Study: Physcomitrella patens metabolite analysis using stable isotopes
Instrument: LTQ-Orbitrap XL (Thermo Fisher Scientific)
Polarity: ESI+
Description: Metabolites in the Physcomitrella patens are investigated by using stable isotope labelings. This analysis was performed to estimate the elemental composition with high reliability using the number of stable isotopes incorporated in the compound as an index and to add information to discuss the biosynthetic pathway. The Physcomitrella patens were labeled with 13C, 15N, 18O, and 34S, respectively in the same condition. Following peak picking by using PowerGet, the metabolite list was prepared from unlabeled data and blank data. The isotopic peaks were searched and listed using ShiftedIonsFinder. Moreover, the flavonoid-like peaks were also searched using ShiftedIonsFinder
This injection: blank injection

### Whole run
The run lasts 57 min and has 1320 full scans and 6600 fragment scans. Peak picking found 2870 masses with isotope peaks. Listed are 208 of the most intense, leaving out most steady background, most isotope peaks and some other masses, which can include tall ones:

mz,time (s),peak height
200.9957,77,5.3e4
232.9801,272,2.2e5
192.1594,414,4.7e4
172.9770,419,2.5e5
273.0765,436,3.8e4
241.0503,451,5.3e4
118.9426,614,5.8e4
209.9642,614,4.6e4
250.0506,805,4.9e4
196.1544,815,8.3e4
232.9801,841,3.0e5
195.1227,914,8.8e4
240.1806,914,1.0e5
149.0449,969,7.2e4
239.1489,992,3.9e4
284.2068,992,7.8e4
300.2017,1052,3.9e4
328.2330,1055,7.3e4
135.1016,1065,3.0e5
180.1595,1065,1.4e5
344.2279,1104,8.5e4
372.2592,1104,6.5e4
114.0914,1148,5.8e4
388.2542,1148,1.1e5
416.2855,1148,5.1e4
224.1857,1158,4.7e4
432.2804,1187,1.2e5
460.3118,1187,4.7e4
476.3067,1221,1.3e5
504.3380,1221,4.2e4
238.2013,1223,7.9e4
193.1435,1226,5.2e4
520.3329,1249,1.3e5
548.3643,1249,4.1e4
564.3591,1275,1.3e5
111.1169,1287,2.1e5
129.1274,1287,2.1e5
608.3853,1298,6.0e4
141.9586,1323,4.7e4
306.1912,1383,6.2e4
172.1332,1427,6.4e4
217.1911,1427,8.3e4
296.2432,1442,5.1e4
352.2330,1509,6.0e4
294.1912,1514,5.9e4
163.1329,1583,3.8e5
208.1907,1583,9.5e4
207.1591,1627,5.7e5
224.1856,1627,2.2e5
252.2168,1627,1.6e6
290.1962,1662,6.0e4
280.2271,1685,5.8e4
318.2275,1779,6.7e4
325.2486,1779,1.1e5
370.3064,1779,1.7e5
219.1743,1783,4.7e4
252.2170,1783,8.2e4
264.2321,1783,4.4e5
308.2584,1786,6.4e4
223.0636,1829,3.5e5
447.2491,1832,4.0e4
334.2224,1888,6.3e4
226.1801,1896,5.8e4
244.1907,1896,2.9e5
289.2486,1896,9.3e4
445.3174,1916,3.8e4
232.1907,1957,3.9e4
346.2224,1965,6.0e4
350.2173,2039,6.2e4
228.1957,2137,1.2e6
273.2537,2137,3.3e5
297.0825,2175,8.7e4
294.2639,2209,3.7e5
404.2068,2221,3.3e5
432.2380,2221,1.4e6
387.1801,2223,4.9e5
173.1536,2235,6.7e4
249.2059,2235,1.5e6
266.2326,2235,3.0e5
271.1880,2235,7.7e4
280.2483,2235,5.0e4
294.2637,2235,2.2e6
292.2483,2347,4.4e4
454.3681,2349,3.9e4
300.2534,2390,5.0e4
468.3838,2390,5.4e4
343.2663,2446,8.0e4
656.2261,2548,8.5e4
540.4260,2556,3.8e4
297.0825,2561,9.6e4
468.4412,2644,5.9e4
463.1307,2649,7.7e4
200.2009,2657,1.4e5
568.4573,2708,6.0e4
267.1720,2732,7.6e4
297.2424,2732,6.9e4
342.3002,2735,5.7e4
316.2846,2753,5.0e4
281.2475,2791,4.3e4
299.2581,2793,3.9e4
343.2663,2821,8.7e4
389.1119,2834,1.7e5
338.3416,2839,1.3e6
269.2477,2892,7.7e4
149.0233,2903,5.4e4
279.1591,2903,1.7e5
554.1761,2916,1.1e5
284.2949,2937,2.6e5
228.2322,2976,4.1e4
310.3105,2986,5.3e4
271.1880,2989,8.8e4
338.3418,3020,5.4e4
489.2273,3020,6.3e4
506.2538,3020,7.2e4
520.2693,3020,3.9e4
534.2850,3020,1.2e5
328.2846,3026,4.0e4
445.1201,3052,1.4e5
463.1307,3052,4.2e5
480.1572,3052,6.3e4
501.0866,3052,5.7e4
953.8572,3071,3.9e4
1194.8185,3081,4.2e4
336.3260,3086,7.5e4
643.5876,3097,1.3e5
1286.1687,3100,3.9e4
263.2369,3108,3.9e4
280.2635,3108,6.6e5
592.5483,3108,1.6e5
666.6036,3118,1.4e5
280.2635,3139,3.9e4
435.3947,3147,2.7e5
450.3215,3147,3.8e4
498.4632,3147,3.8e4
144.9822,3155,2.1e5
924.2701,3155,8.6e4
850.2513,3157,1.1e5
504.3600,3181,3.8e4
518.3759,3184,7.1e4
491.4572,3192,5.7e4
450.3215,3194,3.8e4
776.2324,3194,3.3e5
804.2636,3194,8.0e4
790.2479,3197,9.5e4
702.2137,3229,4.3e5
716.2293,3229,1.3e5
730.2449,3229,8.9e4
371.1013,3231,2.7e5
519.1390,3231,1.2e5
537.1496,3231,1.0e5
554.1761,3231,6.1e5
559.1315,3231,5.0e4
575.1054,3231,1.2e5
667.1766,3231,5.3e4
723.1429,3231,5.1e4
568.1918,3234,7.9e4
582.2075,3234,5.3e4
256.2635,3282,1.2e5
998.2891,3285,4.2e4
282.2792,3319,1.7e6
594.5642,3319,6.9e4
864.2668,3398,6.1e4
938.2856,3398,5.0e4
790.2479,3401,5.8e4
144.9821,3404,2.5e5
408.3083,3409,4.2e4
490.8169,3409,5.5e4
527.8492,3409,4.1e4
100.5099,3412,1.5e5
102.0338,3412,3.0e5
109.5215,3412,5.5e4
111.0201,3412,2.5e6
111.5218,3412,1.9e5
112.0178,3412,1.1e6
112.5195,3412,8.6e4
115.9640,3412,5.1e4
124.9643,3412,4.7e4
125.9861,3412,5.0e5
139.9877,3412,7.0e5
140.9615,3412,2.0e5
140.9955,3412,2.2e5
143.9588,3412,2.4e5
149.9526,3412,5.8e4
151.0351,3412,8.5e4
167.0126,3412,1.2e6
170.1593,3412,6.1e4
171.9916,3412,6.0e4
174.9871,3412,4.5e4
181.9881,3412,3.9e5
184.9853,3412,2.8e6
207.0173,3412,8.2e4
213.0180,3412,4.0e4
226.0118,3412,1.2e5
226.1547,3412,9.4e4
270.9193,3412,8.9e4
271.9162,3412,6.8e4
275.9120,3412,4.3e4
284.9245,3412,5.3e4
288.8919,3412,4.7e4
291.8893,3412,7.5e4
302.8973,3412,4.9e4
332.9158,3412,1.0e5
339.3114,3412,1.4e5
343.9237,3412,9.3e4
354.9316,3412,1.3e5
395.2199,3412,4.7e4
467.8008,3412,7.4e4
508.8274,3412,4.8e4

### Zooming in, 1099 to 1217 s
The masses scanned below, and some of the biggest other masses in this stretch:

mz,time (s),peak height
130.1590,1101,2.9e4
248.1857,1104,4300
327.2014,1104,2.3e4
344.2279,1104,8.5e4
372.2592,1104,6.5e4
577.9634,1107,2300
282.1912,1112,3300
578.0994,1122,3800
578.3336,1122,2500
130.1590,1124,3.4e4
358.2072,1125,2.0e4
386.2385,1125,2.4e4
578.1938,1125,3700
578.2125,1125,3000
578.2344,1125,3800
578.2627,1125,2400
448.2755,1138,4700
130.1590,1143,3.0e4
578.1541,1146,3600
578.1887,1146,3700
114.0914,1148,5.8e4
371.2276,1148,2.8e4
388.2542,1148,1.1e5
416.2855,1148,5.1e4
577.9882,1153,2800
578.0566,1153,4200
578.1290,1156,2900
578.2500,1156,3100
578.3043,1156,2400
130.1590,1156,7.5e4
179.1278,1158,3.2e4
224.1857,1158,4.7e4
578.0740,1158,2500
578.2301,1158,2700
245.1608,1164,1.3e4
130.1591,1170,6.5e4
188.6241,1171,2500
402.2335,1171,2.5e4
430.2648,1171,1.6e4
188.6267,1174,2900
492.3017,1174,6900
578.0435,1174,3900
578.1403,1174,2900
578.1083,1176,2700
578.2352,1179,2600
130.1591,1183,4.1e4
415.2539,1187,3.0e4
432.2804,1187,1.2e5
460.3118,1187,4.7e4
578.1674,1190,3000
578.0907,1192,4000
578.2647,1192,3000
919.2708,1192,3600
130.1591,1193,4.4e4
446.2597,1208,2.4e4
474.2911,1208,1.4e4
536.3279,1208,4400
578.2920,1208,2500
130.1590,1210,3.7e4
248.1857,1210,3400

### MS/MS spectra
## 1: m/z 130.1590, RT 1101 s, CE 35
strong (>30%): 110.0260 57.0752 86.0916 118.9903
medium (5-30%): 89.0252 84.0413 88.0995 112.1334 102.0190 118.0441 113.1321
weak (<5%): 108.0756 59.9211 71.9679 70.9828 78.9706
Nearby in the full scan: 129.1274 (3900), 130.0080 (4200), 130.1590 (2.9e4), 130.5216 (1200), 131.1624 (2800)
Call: Ion formula probably C8H20N+. Some main peaks are unassigned, so the spectrum may be mixed.

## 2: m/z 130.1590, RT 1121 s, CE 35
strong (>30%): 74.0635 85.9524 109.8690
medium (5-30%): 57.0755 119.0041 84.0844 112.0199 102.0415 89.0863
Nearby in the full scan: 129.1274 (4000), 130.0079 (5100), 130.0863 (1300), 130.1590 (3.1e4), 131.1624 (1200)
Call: Ion formula probably C8H20N+. Some main peaks are unassigned, so the spectrum may be mixed.

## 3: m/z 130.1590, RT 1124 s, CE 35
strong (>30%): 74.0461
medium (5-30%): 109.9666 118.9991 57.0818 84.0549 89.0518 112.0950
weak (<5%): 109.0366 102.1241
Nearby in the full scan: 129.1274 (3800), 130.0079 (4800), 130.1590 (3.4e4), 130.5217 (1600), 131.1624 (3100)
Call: Ion formula probably C8H20N+. Some main peaks are unassigned, so the spectrum may be mixed.

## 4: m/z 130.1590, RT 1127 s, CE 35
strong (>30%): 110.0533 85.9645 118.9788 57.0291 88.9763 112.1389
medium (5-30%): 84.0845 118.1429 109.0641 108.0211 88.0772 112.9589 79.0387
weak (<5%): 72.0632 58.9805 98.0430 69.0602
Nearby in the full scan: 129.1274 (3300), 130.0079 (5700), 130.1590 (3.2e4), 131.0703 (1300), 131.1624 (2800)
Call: Ion formula probably C8H20N+. Some main peaks are unassigned, so the spectrum may be mixed.

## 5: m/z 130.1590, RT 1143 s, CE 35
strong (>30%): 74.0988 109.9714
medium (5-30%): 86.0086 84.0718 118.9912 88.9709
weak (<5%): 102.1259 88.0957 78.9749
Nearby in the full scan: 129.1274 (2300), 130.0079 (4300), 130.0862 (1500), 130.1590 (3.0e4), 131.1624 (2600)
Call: Ion formula probably C8H20N+. Some main peaks are unassigned, so the spectrum may be mixed.

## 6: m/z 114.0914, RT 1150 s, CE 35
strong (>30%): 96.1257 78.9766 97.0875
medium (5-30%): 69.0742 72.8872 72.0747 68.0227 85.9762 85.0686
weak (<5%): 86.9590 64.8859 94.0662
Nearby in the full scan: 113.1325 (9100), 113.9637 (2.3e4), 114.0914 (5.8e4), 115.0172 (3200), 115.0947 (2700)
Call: Ion formula probably C6H12NO+. Some main peaks are unassigned, so the spectrum may be mixed.

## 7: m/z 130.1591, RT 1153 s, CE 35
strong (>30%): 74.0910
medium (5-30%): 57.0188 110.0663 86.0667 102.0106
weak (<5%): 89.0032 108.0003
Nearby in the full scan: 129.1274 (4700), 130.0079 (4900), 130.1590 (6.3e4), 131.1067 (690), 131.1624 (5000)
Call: Ion formula probably C8H20N+. Some main peaks are unassigned, so the spectrum may be mixed.

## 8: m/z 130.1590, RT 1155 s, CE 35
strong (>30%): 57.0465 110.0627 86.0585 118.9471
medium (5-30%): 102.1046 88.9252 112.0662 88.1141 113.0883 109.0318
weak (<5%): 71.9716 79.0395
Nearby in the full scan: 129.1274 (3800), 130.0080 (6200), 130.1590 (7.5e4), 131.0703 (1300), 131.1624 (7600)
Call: Ion formula probably C8H20N+. Some main peaks are unassigned, so the spectrum may be mixed.

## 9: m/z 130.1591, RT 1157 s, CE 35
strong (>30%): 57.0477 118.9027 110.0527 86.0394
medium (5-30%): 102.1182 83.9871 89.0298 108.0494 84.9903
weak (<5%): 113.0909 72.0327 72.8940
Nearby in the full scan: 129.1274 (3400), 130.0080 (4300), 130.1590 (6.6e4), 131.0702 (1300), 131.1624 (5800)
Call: Ion formula probably C8H20N+. Some main peaks are unassigned, so the spectrum may be mixed.

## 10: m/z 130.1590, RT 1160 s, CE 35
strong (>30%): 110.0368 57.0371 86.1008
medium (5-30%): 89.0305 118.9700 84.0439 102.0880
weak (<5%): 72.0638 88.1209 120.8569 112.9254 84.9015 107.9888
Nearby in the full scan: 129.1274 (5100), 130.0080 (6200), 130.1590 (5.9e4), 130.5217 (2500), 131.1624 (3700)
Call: Ion formula probably C8H20N+. Some main peaks are unassigned, so the spectrum may be mixed.

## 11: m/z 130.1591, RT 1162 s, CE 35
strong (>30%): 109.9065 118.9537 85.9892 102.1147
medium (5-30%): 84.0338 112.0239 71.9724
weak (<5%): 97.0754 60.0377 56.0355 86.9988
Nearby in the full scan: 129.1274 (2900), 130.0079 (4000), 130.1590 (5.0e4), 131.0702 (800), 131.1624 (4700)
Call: Ion formula probably C8H20N+. Some main peaks are unassigned, so the spectrum may be mixed.

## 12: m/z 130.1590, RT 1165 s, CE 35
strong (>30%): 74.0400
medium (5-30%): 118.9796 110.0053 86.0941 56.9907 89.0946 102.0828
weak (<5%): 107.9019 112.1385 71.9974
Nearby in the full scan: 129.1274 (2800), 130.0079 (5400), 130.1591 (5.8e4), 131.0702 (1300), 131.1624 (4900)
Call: Ion formula probably C8H20N+. Some main peaks are unassigned, so the spectrum may be mixed.

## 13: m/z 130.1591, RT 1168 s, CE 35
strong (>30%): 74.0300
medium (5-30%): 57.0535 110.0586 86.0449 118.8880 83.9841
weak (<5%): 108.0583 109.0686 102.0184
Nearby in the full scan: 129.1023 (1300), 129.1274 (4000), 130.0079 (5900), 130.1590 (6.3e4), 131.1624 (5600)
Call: Ion formula probably C8H20N+. Some main peaks are unassigned, so the spectrum may be mixed.

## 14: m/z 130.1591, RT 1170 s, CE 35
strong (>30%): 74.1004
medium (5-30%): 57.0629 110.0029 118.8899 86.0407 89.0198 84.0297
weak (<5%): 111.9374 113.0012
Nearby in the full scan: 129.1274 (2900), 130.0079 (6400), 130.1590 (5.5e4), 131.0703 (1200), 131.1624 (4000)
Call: Ion formula probably C8H20N+. Some main peaks are unassigned, so the spectrum may be mixed.

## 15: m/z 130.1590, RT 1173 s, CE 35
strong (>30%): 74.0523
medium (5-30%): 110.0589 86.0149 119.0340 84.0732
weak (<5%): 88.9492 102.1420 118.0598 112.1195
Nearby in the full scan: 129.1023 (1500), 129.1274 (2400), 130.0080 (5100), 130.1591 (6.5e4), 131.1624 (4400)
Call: Ion formula probably C8H20N+. Some main peaks are unassigned, so the spectrum may be mixed.

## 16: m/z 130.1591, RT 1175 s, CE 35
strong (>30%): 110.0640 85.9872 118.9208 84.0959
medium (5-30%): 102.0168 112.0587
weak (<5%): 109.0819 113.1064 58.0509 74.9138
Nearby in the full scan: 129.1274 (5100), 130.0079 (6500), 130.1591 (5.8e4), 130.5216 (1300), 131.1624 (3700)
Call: Ion formula probably C8H20N+. Some main peaks are unassigned, so the spectrum may be mixed.

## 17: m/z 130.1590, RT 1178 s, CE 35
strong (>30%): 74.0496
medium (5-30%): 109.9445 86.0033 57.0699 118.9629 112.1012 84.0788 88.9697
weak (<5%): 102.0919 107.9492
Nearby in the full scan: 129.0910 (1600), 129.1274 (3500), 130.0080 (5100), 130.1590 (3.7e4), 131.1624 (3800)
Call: Ion formula probably C8H20N+. Some main peaks are unassigned, so the spectrum may be mixed.

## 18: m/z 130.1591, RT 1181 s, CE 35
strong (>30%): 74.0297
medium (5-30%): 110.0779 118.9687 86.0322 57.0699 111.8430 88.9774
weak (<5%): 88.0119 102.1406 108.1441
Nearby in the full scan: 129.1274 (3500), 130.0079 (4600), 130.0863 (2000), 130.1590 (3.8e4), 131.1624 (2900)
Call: Ion formula probably C8H20N+. This scan alone may not settle the call. Some main peaks are unassigned, so the spectrum may be mixed.

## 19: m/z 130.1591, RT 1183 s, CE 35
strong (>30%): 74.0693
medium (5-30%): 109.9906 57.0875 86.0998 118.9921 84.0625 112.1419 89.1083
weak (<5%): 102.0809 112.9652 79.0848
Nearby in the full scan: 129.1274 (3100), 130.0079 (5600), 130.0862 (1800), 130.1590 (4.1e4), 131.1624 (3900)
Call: Ion formula probably C8H20N+. Some main peaks are unassigned, so the spectrum may be mixed.

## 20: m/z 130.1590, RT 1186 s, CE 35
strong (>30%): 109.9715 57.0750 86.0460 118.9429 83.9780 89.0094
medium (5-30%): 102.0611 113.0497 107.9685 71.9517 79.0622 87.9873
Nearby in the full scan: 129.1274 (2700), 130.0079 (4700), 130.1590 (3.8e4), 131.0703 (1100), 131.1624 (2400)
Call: Ion formula probably C8H20N+. Some main peaks are unassigned, so the spectrum may be mixed.

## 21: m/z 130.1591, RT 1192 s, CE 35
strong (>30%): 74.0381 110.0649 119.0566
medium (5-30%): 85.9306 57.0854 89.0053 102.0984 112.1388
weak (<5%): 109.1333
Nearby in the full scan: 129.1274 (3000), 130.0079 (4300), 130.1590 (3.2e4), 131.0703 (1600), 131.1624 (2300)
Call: Ion formula probably C8H20N+. Some main peaks are unassigned, so the spectrum may be mixed.

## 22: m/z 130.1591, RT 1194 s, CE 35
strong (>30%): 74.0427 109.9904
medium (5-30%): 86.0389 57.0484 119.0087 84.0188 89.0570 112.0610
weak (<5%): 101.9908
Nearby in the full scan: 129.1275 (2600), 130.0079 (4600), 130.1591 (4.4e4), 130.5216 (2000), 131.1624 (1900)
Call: Ion formula probably C8H20N+. Some main peaks are unassigned, so the spectrum may be mixed.

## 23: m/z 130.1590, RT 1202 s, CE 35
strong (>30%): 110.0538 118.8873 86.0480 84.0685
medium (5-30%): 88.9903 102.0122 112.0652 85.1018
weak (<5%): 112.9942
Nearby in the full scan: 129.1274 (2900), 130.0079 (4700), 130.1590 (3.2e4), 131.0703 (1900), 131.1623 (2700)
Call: Ion formula probably C8H20N+. Some main peaks are unassigned, so the spectrum may be mixed.

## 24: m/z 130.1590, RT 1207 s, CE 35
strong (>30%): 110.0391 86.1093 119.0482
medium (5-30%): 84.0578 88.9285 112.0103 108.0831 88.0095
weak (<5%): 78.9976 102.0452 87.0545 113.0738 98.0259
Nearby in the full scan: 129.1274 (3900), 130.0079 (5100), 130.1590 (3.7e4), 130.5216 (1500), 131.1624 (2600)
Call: Ion formula probably C8H20N+. Some main peaks are unassigned, so the spectrum may be mixed.

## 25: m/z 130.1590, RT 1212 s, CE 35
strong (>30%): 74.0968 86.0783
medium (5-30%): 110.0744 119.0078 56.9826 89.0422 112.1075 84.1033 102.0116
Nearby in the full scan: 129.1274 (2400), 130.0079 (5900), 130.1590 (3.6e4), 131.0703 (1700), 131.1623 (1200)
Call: Precursor loses C4H8 to 74.0968. Composition C8H20N+; not identified further. Some main peaks are unassigned, so the spectrum may be mixed.

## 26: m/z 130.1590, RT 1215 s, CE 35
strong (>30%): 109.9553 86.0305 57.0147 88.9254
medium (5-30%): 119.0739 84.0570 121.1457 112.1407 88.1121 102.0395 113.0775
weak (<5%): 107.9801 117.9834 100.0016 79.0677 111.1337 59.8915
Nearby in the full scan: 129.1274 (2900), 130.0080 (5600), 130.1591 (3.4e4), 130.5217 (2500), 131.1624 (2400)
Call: Precursor loses C3H6 to 88.1121. Ion formula probably C8H20N+. Some main peaks are unassigned, so the spectrum may be mixed.

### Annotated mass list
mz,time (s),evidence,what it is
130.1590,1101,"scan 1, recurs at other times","tentatively C8H20N+ (the spectrum may be mixed) (perhaps background, or a peak's tail)"
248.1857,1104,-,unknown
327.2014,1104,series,"likely an ethoxylated polymer, in a series with steps of C2H4O"
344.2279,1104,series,"likely an ethoxylated polymer, in a series with steps of C2H4O"
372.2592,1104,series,"likely an ethoxylated polymer, in a series with steps of C2H4O"
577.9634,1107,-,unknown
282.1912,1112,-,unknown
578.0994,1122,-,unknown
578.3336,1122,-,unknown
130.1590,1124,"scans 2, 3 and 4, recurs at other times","tentatively C8H20N+ (the spectrum may be mixed) (perhaps background, or a peak's tail)"
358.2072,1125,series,"likely an ethoxylated polymer, in a series with steps of C2H4O"
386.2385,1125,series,"likely an ethoxylated polymer, in a series with steps of C2H4O"
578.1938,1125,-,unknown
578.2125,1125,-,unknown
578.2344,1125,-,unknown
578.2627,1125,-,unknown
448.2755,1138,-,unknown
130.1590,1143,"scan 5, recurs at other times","tentatively C8H20N+ (the spectrum may be mixed) (perhaps background, or a peak's tail)"
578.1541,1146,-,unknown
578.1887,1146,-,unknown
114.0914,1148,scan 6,tentatively C6H12NO+ (the spectrum may be mixed)
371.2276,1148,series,"likely an ethoxylated polymer, in a series with steps of C2H4O"
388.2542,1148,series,"likely an ethoxylated polymer, in a series with steps of C2H4O"
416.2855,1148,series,"likely an ethoxylated polymer, in a series with steps of C2H4O"
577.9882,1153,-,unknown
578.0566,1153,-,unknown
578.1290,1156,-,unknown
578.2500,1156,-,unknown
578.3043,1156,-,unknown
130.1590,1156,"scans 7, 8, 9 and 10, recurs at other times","tentatively C8H20N+ (the spectrum may be mixed) (perhaps background, or a peak's tail)"
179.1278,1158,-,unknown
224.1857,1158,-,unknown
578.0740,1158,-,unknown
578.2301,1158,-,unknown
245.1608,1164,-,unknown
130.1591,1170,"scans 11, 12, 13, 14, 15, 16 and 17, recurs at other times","tentatively C8H20N+ (the spectrum may be mixed) (perhaps background, or a peak's tail)"
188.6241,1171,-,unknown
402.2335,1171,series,"likely an ethoxylated polymer, in a series with steps of C2H4O"
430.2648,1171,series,"likely an ethoxylated polymer, in a series with steps of C2H4O"
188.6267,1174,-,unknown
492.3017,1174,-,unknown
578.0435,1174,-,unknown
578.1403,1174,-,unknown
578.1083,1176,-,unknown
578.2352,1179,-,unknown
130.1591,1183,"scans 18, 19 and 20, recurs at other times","tentatively C8H20N+ (the spectrum may be mixed) (perhaps background, or a peak's tail)"
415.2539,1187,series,"likely an ethoxylated polymer, in a series with steps of C2H4O"
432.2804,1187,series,"likely an ethoxylated polymer, in a series with steps of C2H4O"
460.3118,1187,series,"likely an ethoxylated polymer, in a series with steps of C2H4O"
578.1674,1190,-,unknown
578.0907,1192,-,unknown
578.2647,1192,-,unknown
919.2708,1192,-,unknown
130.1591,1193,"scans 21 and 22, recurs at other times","tentatively C8H20N+ (the spectrum may be mixed) (perhaps background, or a peak's tail)"
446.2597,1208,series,"likely an ethoxylated polymer, in a series with steps of C2H4O"
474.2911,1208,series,"likely an ethoxylated polymer, in a series with steps of C2H4O"
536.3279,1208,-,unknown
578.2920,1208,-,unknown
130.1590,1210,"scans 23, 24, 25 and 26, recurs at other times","tentatively C8H20N+ (the spectrum may be mixed) (perhaps background, or a peak's tail)"
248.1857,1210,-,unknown